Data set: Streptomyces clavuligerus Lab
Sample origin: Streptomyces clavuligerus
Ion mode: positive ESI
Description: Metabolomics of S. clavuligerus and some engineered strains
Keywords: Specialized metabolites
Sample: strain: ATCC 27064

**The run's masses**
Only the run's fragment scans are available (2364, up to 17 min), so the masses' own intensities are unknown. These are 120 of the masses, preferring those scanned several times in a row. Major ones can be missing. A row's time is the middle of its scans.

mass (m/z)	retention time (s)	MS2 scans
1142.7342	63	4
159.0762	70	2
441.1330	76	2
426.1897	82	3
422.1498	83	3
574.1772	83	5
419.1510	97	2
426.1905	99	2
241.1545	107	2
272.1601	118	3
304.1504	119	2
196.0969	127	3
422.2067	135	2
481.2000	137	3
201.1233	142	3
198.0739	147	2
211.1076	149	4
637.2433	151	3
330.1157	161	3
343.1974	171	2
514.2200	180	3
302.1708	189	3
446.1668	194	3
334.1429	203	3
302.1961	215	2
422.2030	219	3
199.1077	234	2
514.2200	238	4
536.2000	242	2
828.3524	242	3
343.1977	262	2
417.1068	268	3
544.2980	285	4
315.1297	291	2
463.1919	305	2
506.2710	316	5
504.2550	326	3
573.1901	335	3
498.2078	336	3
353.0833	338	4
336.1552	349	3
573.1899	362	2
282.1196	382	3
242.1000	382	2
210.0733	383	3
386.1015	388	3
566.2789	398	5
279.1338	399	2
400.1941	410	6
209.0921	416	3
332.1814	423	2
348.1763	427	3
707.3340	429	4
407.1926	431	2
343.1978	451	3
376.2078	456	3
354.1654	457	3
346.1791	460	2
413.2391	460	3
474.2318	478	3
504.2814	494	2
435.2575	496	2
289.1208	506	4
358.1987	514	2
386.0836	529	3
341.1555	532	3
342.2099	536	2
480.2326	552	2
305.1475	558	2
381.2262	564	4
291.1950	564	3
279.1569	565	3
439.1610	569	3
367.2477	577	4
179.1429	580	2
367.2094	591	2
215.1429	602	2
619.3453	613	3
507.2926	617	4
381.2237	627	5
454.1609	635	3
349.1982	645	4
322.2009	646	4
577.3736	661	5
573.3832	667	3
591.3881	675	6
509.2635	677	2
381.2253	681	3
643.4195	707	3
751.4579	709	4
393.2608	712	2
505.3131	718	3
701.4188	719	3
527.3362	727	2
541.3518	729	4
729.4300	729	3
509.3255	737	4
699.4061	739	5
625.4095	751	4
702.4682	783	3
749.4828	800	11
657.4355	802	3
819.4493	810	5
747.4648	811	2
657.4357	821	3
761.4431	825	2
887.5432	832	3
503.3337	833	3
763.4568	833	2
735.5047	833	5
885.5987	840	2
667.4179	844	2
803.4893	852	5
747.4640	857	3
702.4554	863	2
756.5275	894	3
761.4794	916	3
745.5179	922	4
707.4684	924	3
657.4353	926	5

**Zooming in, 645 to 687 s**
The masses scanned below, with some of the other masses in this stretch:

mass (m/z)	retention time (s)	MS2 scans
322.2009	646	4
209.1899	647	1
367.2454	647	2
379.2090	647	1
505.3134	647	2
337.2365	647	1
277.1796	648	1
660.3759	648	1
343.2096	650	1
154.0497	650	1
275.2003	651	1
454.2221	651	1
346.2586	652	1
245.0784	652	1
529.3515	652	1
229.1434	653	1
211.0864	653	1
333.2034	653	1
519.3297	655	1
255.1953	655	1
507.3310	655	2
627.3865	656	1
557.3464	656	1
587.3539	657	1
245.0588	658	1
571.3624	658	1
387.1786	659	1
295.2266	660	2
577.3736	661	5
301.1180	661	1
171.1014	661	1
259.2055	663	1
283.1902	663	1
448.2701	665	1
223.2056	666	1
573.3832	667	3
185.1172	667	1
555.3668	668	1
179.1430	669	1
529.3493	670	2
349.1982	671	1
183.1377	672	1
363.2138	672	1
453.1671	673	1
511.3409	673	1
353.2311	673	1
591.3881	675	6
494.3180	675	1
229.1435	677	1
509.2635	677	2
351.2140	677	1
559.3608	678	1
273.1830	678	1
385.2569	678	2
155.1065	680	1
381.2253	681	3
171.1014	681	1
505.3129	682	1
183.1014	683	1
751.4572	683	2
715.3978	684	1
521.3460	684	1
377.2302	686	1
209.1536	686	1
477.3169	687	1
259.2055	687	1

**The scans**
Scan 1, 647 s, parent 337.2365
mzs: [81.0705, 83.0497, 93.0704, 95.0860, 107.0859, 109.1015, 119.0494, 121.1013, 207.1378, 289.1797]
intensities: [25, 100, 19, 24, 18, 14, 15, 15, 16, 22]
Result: Ion C20H33O4+, likely [M+H]+ of C20H32O4; structure open. (p = 0.84).
Peak formulas, by exact mass: 81.0705 C6H9+; 83.0497 C5H7O+; 93.0704 C7H9+; 95.0860 C7H11+; 107.0859 C8H11+; 109.1015 C8H13+; 119.0494 C8H7O+; 121.1013 C9H13+; 207.1378 C13H19O2+; 289.1797 C18H25O3+

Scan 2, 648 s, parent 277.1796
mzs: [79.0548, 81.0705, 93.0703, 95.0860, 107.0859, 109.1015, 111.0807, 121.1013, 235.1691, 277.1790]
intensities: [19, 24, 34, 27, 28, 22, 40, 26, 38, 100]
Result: The ion is C17H25O3+. (p = 0.99).
Peak formulas, by exact mass: 79.0548 C6H7+; 81.0705 C6H9+; 93.0703 C7H9+; 95.0860 C7H11+; 107.0859 C8H11+; 109.1015 C8H13+; 111.0807 C7H11O+; 121.1013 C9H13+; 235.1691 C15H23O2+; 277.1790 C17H25O3+ (precursor)

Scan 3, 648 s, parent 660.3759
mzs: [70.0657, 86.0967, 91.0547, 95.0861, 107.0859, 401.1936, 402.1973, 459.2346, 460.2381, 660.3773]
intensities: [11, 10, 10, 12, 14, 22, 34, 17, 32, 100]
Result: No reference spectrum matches. Formula: undetermined. Fragments with one fitting formula: 107.0859 C8H11+, 95.0861 C7H11+, 91.0547 C7H7+, 86.0967 C5H12N+. Commonly read as 91.0547 (benzyl or tropylium), 86.0967 (leucine or isoleucine immonium), though other structures fit.

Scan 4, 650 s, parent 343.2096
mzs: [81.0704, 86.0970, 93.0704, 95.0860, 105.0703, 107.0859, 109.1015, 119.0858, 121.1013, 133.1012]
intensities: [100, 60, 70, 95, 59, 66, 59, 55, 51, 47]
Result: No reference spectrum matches. Formula: undetermined. Fragments with one fitting formula: 133.1012 C10H13+, 121.1013 C9H13+, 119.0858 C9H11+, 109.1015 C8H13+, 107.0859 C8H11+, 105.0703 C8H9+, 95.0860 C7H11+, 93.0704 C7H9+, 86.0970 C5H12N+, 81.0704 C6H9+. Commonly read as 86.0970 (leucine or isoleucine immonium), though other structures fit.

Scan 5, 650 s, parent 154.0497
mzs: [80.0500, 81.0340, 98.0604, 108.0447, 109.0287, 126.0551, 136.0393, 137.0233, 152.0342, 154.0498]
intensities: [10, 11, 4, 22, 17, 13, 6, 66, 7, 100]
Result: Ion C7H8NO3+, likely [M+H]+ of C7H7NO3; structure open. (p = 0.76).
Peak formulas, by exact mass: 80.0500 C5H6N+; 81.0340 C5H5O+; 98.0604 C5H8NO+; 108.0447 C6H6NO+; 109.0287 C6H5O2+; 126.0551 C6H8NO2+; 136.0393 C7H6NO2+; 137.0233 C7H5O3+; 154.0498 C7H8NO3+ (precursor)

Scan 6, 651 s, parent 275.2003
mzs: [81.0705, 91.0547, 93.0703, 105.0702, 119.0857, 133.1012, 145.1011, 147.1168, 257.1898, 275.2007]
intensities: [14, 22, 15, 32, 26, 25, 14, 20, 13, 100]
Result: The ion is C18H27O2+. (p = 1.00). Class: Fatty Acyls.
Peak formulas, by exact mass: 81.0705 C6H9+; 91.0547 C7H7+; 93.0703 C7H9+; 105.0702 C8H9+; 119.0857 C9H11+; 133.1012 C10H13+; 145.1011 C11H13+; 147.1168 C11H15+; 257.1898 C18H25O+; 275.2007 C18H27O2+ (precursor)

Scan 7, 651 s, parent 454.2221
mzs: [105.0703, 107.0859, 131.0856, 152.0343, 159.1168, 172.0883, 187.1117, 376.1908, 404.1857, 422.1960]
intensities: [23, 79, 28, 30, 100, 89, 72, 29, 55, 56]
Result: The ion is C26H32NO6+. (p = 0.94).
Peak formulas, by exact mass: 105.0703 C8H9+; 107.0859 C8H11+; 131.0856 C10H11+; 152.0343 C7H6NO3+; 159.1168 C12H15+; 172.0883 C12H12O+•; 187.1117 C13H15O+; 376.1908 C24H26NO3+; 404.1857 C25H26NO4+; 422.1960 C25H28NO5+

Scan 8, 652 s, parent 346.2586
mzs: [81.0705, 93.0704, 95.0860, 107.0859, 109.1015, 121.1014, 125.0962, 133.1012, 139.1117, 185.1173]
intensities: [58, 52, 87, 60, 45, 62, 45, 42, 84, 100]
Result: Ion C18H36NO5+, likely [M+NH4]+ of C18H32O5; structure open. (p = 0.92).
Peak formulas, by exact mass: 81.0705 C6H9+; 93.0704 C7H9+; 95.0860 C7H11+; 107.0859 C8H11+; 109.1015 C8H13+; 121.1014 C9H13+; 125.0962 C8H13O+; 133.1012 C10H13+; 139.1117 C9H15O+; 185.1173 C10H17O3+

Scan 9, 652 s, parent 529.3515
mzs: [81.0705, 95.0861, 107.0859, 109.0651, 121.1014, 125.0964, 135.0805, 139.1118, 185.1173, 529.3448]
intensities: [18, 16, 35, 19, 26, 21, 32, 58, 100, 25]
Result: The ion is C32H49O6+. (p = 0.97).
Peak formulas, by exact mass: 81.0705 C6H9+; 95.0861 C7H11+; 107.0859 C8H11+; 109.0651 C7H9O+; 121.1014 C9H13+; 125.0964 C8H13O+; 135.0805 C9H11O+; 139.1118 C9H15O+; 185.1173 C10H17O3+

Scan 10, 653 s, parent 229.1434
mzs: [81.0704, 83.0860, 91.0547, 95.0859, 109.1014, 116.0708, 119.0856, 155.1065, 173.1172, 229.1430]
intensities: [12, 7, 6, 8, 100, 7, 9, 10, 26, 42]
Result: Ion C12H21O4+, likely [M+H]+ of C12H20O4; structure open. (p = 0.91).
Peak formulas, by exact mass: 81.0704 C6H9+; 83.0860 C6H11+; 91.0547 C7H7+; 95.0859 C7H11+; 109.1014 C8H13+; 119.0856 C9H11+; 155.1065 C9H15O2+; 173.1172 C9H17O3+; 229.1430 C12H21O4+ (precursor)

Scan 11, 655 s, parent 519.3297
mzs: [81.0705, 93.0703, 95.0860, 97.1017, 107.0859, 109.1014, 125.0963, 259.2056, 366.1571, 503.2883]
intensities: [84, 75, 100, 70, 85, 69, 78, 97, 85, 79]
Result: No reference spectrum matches. Formula: undetermined. Fragments with one fitting formula: 125.0963 C8H13O+, 109.1014 C8H13+, 107.0859 C8H11+, 97.1017 C7H13+, 95.0860 C7H11+, 93.0703 C7H9+.

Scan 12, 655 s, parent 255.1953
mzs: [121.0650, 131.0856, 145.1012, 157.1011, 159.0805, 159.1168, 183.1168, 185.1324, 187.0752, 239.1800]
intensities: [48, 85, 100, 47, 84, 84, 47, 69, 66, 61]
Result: Ion formula probably C15H27O3+. (p = 0.81).
Peak formulas, by exact mass: 121.0650 C8H9O+; 131.0856 C10H11+; 157.1011 C12H13+; 159.1168 C12H15+; 185.1324 C14H17+

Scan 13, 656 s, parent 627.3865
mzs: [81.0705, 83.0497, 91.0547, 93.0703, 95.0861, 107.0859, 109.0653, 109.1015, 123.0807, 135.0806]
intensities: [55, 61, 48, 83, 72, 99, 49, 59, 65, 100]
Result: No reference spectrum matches. Formula: undetermined. Fragments with one fitting formula: 135.0806 C9H11O+, 123.0807 C8H11O+, 109.1015 C8H13+, 109.0653 C7H9O+, 107.0859 C8H11+, 95.0861 C7H11+, 93.0703 C7H9+, 91.0547 C7H7+, 83.0497 C5H7O+, 81.0705 C6H9+. Commonly read as 91.0547 (benzyl or tropylium), though other structures fit.

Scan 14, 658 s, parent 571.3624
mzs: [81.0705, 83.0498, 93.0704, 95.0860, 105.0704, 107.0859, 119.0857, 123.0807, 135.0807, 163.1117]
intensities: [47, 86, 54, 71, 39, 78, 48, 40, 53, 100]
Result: Ion C34H51O7+, likely [M+H]+ of C34H50O7; structure open. (p = 0.99).
Structure candidates for C34H50O7 [M+H]+, most likely first: carbenoxolone, CC1(C(=O)O)CCC2(C)CCC3(C)C(=CC(=O)C4C5(C)CCC(OC(=O)CCC(=O)O)C(C)(C)C5CCC43C)C2C1 23%; other 77%
Peak formulas, by exact mass: 81.0705 C6H9+; 83.0498 C5H7O+; 93.0704 C7H9+; 95.0860 C7H11+; 105.0704 C8H9+; 107.0859 C8H11+; 119.0857 C9H11+; 123.0807 C8H11O+; 135.0807 C9H11O+; 163.1117 C11H15O+

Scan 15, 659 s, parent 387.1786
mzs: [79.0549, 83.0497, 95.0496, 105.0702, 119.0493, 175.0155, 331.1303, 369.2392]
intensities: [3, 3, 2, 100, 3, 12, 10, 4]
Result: Ion formula probably C22H27O6+. (p = 0.64).
Structure candidates for C22H26O6 [M+H]+, most likely first: Cc1ccc(C2OC3COC(c4ccc(C)cc4)OC3C(C(O)CO)O2)cc1 49%; other 51%
Peak formulas, by exact mass: 105.0702 C8H9+

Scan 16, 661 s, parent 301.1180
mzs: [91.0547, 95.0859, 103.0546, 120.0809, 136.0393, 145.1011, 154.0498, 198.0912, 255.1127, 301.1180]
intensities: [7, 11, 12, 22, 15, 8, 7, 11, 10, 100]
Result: Ion C16H17N2O4+, likely [M+H]+ of C16H16N2O4; structure open. (p = 0.94). Class: Carboxylic acids and derivatives.
Peak formulas, by exact mass: 91.0547 C7H7+; 95.0859 C7H11+; 103.0546 C8H7+; 120.0809 C8H10N+; 136.0393 C7H6NO2+; 145.1011 C11H13+; 154.0498 C7H8NO3+; 198.0912 C13H12NO+; 255.1127 C15H15N2O2+; 301.1180 C16H17N2O4+ (precursor)

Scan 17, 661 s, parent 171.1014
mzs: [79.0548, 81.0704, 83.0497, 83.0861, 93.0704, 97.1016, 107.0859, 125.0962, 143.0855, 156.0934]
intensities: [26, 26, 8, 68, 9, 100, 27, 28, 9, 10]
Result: The ion is C9H15O3+. (p = 1.00).
Peak formulas, by exact mass: 79.0548 C6H7+; 81.0704 C6H9+; 83.0497 C5H7O+; 83.0861 C6H11+; 93.0704 C7H9+; 97.1016 C7H13+; 107.0859 C8H11+; 125.0962 C8H13O+

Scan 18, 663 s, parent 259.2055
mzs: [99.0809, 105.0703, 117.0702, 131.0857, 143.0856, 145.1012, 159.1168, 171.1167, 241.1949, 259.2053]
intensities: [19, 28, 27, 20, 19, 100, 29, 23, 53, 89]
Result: The ion is best explained as C18H27O+.
Peak formulas, by exact mass: 99.0809 C6H11O+; 105.0703 C8H9+; 117.0702 C9H9+; 131.0857 C10H11+; 143.0856 C11H11+; 145.1012 C11H13+; 159.1168 C12H15+; 171.1167 C13H15+; 241.1949 C18H25+; 259.2053 C18H27O+ (precursor)

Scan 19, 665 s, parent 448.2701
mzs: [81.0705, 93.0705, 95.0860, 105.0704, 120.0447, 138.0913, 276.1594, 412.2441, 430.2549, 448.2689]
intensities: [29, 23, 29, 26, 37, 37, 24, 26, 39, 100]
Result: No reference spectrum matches. Formula: undetermined. Fragments with one fitting formula: 138.0913 C8H12NO+, 105.0704 C8H9+, 95.0860 C7H11+, 93.0705 C7H9+.

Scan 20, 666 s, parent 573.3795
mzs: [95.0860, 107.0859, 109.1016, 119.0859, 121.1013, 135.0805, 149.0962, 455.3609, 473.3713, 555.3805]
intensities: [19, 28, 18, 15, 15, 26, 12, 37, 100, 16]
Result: The ion is C34H53O7+. A better scan would help confirm this. (p = 0.94).
Peak formulas, by exact mass: 95.0860 C7H11+; 107.0859 C8H11+; 109.1016 C8H13+; 119.0859 C9H11+; 121.1013 C9H13+; 135.0805 C9H11O+; 149.0962 C10H13O+

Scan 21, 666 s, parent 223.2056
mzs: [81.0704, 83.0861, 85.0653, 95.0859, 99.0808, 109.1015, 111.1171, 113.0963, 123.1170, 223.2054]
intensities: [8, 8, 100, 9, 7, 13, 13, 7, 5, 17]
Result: The ion is C15H27O+. (p = 1.00).
Peak formulas, by exact mass: 81.0704 C6H9+; 83.0861 C6H11+; 85.0653 C5H9O+; 95.0859 C7H11+; 99.0808 C6H11O+; 109.1015 C8H13+; 111.1171 C8H15+; 113.0963 C7H13O+; 123.1170 C9H15+; 223.2054 C15H27O+ (precursor)

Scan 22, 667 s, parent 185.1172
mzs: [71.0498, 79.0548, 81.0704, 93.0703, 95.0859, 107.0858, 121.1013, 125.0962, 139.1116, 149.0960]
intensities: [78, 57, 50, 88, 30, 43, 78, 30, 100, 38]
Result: The ion is C10H17O3+. (p = 1.00).
Peak formulas, by exact mass: 71.0498 C4H7O+; 79.0548 C6H7+; 81.0704 C6H9+; 93.0703 C7H9+; 95.0859 C7H11+; 107.0858 C8H11+; 121.1013 C9H13+; 125.0962 C8H13O+; 139.1116 C9H15O+; 149.0960 C10H13O+

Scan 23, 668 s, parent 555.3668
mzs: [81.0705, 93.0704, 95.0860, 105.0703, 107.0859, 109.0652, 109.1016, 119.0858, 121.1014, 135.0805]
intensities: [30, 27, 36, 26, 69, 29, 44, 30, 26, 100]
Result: Level 3: related to the [M+H-2H2O]+ ion of Cucurbitacin IIb, CC(C)(O)CCC(=O)C(C)(O)C1C(O)CC2(C)C3CC=C4C(CC(O)C(O)C4(C)C)C3(C)C(=O)CC12C, with +C4H6O (+70.0419 Da). That gives C34H51O6+. The scaffold is a hypothesis.
Peak formulas, by exact mass: 81.0705 C6H9+; 93.0704 C7H9+; 95.0860 C7H11+; 105.0703 C8H9+; 107.0859 C8H11+; 109.0652 C7H9O+; 109.1016 C8H13+; 119.0858 C9H11+; 121.1014 C9H13+; 135.0805 C9H11O+

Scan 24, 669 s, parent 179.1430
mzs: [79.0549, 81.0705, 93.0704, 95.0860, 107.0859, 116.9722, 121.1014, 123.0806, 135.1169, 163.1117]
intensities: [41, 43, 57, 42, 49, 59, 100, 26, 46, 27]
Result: The ion is C12H19O+. (p = 1.00).
Peak formulas, by exact mass: 79.0549 C6H7+; 81.0705 C6H9+; 93.0704 C7H9+; 95.0860 C7H11+; 107.0859 C8H11+; 121.1014 C9H13+; 123.0806 C8H11O+; 135.1169 C10H15+; 163.1117 C11H15O+

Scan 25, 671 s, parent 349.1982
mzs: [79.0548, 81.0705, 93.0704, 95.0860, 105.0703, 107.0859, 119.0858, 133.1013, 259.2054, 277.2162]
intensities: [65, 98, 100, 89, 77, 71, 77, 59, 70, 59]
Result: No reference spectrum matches. Candidate ion formulas, none certain: C18H30NaO5+ 0.23. Fragments with one fitting formula: 133.1013 C10H13+, 119.0858 C9H11+, 107.0859 C8H11+, 105.0703 C8H9+, 95.0860 C7H11+, 93.0704 C7H9+, 81.0705 C6H9+, 79.0548 C6H7+.

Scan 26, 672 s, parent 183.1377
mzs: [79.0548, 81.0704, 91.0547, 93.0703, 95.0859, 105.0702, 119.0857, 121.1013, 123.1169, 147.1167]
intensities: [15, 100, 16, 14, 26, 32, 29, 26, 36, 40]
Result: The ion is C11H19O2+. (p = 1.00).
Peak formulas, by exact mass: 79.0548 C6H7+; 81.0704 C6H9+; 91.0547 C7H7+; 93.0703 C7H9+; 95.0859 C7H11+; 105.0702 C8H9+; 119.0857 C9H11+; 121.1013 C9H13+; 123.1169 C9H15+; 147.1167 C11H15+

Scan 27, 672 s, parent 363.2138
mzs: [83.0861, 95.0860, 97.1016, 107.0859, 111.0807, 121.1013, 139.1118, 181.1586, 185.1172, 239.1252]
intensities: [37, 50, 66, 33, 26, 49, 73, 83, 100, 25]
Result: Ion formula probably C19H32NaO5+. This ion alone may not settle the call. (p = 0.89).
Peak formulas, by exact mass: 83.0861 C6H11+; 95.0860 C7H11+; 97.1016 C7H13+; 107.0859 C8H11+; 111.0807 C7H11O+; 121.1013 C9H13+; 139.1118 C9H15O+; 181.1586 C12H21O+; 185.1172 C10H17O3+; 239.1252 C11H20NaO4+

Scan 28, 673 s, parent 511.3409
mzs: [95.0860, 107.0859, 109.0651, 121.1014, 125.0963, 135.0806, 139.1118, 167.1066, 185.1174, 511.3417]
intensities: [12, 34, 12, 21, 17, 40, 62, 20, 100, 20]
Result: The ion is C32H47O5+. (p = 1.00).
Peak formulas, by exact mass: 95.0860 C7H11+; 107.0859 C8H11+; 109.0651 C7H9O+; 121.1014 C9H13+; 125.0963 C8H13O+; 135.0806 C9H11O+; 139.1118 C9H15O+; 167.1066 C10H15O2+; 185.1174 C10H17O3+; 511.3417 C32H47O5+ (precursor)

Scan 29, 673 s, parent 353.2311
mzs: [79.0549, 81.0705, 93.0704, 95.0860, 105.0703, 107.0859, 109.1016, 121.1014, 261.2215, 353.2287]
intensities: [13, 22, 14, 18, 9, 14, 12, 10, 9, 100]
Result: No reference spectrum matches. Formula: undetermined. Fragments with one fitting formula: 121.1014 C9H13+, 109.1016 C8H13+, 107.0859 C8H11+, 105.0703 C8H9+, 95.0860 C7H11+, 93.0704 C7H9+, 81.0705 C6H9+.

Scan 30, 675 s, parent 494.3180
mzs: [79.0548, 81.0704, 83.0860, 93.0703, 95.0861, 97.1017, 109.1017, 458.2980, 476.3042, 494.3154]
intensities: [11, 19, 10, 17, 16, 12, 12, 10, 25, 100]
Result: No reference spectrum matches. Formula: undetermined. Precursor loses 2 H2O to 458.2980. Fragments with one fitting formula: 109.1017 C8H13+, 97.1017 C7H13+, 95.0861 C7H11+, 93.0703 C7H9+, 83.0860 C6H11+, 81.0704 C6H9+, 79.0548 C6H7+.

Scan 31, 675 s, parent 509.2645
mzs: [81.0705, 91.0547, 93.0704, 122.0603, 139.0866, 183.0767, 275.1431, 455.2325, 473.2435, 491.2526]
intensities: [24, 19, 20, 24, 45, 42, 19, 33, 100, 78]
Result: Ion C29H37N2O6+, likely [M+H]+ of C29H36N2O6; structure open. (p = 0.97). Class: Prenol lipids.
Peak formulas, by exact mass: 81.0705 C6H9+; 91.0547 C7H7+; 93.0704 C7H9+; 122.0603 C7H8NO+; 139.0866 C7H11N2O+; 183.0767 C8H11N2O3+; 275.1431 C20H19O+; 455.2325 C29H31N2O3+; 473.2435 C29H33N2O4+

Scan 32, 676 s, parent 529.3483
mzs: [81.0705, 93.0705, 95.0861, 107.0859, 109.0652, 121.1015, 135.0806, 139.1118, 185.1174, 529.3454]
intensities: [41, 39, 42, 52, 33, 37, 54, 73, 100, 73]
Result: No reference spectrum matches. Candidate ion formulas, none certain: C27H49N2O8+ 0.63. If C27H49N2O8+: assigned ions: 185.1174 C10H17O3+, 139.1118 C9H15O+, 135.0806 C9H11O+, 121.1015 C9H13+, 109.0652 C7H9O+, 107.0859 C8H11+, 95.0861 C7H11+, 93.0705 C7H9+, 81.0705 C6H9+.

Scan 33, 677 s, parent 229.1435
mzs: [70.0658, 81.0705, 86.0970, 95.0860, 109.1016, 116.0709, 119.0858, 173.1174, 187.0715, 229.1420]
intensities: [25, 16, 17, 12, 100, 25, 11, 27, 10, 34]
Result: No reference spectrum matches. Formula: undetermined. Fragments with one fitting formula: 173.1174 C9H17O3+, 109.1016 C8H13+, 95.0860 C7H11+, 86.0970 C5H12N+, 81.0705 C6H9+. Commonly read as 86.0970 (leucine or isoleucine immonium), though other structures fit.

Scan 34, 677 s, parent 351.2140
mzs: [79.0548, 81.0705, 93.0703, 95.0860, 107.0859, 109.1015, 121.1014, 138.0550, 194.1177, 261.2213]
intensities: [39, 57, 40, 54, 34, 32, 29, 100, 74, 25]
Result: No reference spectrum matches. Formula: undetermined. Fragments with one fitting formula: 138.0550 C7H8NO2+, 121.1014 C9H13+, 109.1015 C8H13+, 107.0859 C8H11+, 95.0860 C7H11+, 93.0703 C7H9+, 81.0705 C6H9+, 79.0548 C6H7+.

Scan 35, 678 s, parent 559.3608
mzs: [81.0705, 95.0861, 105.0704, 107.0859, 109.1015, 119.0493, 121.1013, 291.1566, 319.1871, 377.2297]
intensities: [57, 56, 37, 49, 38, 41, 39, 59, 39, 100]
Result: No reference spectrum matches. Formula: undetermined. Fragments with one fitting formula: 121.1013 C9H13+, 109.1015 C8H13+, 107.0859 C8H11+, 105.0704 C8H9+, 95.0861 C7H11+.

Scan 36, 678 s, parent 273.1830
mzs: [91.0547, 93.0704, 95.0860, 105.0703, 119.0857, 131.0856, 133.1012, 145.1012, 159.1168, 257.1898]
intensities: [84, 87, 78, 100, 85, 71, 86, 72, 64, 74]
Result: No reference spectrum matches. Formula: undetermined. Fragments with one fitting formula: 159.1168 C12H15+, 145.1012 C11H13+, 133.1012 C10H13+, 131.0856 C10H11+, 119.0857 C9H11+, 105.0703 C8H9+, 95.0860 C7H11+, 93.0704 C7H9+, 91.0547 C7H7+. Commonly read as 91.0547 (benzyl or tropylium), though other structures fit.

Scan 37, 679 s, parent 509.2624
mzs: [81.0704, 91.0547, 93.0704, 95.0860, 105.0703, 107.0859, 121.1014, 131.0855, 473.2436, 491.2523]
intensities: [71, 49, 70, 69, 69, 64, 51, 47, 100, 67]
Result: Ion formula probably C29H37N2O6+. A better scan would help confirm this. (p = 0.61).
Peak formulas, by exact mass: 81.0704 C6H9+; 91.0547 C7H7+; 93.0704 C7H9+; 95.0860 C7H11+; 105.0703 C8H9+; 107.0859 C8H11+; 121.1014 C9H13+; 131.0855 C10H11+; 473.2436 C29H33N2O4+

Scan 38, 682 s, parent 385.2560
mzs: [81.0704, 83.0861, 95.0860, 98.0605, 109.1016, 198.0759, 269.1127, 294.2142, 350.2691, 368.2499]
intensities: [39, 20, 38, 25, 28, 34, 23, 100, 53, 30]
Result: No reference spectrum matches. Formula: undetermined. Fragments with one fitting formula: 109.1016 C8H13+, 98.0605 C5H8NO+, 95.0860 C7H11+, 83.0861 C6H11+, 81.0704 C6H9+.

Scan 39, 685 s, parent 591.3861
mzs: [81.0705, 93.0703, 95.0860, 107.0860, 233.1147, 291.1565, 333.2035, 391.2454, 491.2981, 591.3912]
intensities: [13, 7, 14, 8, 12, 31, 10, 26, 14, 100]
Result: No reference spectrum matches. Candidate ion formulas, none certain: C32H56NaO8+ 0.32. Fragments with one fitting formula: 107.0860 C8H11+, 95.0860 C7H11+, 93.0703 C7H9+, 81.0705 C6H9+.

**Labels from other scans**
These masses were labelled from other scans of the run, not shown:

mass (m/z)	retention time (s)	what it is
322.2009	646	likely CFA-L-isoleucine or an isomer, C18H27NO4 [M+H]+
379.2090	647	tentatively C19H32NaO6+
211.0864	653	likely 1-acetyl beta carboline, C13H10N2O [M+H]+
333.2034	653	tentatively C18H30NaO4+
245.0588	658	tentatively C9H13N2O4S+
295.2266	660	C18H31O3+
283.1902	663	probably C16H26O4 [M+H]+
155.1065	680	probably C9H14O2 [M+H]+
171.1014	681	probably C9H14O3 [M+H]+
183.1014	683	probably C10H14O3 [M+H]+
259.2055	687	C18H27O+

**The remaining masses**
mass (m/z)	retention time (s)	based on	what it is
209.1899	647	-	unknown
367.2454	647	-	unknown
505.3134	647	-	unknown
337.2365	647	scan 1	probably C20H32O4 [M+H]+
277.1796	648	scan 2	C17H25O3+
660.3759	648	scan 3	unknown
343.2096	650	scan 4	unknown
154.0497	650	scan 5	probably C7H7NO3 [M+H]+
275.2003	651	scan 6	C18H27O2+
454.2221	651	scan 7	C26H32NO6+
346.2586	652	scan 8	probably C18H32O5 [M+NH4]+
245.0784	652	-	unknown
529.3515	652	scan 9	C32H49O6+
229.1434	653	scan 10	probably C12H20O4 [M+H]+
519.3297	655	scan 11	unknown
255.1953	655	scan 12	tentatively C15H27O3+
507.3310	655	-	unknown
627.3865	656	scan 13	unknown
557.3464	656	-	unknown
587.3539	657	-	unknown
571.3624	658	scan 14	probably C34H50O7 [M+H]+
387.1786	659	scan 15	tentatively C22H27O6+
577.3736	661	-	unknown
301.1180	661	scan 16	probably C16H16N2O4 [M+H]+
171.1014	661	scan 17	C9H15O3+
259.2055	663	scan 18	C18H27O+
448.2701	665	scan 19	unknown
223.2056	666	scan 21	C15H27O+
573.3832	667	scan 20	probably C34H53O7+
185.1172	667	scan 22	C10H17O3+
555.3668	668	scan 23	C34H51O6+
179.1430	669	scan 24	C12H19O+
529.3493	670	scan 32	unknown
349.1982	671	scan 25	unknown
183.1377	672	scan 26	C11H19O2+
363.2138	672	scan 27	tentatively C19H32NaO5+
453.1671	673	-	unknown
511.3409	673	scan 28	C32H47O5+
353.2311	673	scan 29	unknown
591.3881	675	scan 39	unknown
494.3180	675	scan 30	unknown
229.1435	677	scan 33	unknown
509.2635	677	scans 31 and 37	probably C29H36N2O6 [M+H]+
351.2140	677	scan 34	unknown
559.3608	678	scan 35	unknown
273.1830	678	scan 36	unknown
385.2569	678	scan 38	unknown
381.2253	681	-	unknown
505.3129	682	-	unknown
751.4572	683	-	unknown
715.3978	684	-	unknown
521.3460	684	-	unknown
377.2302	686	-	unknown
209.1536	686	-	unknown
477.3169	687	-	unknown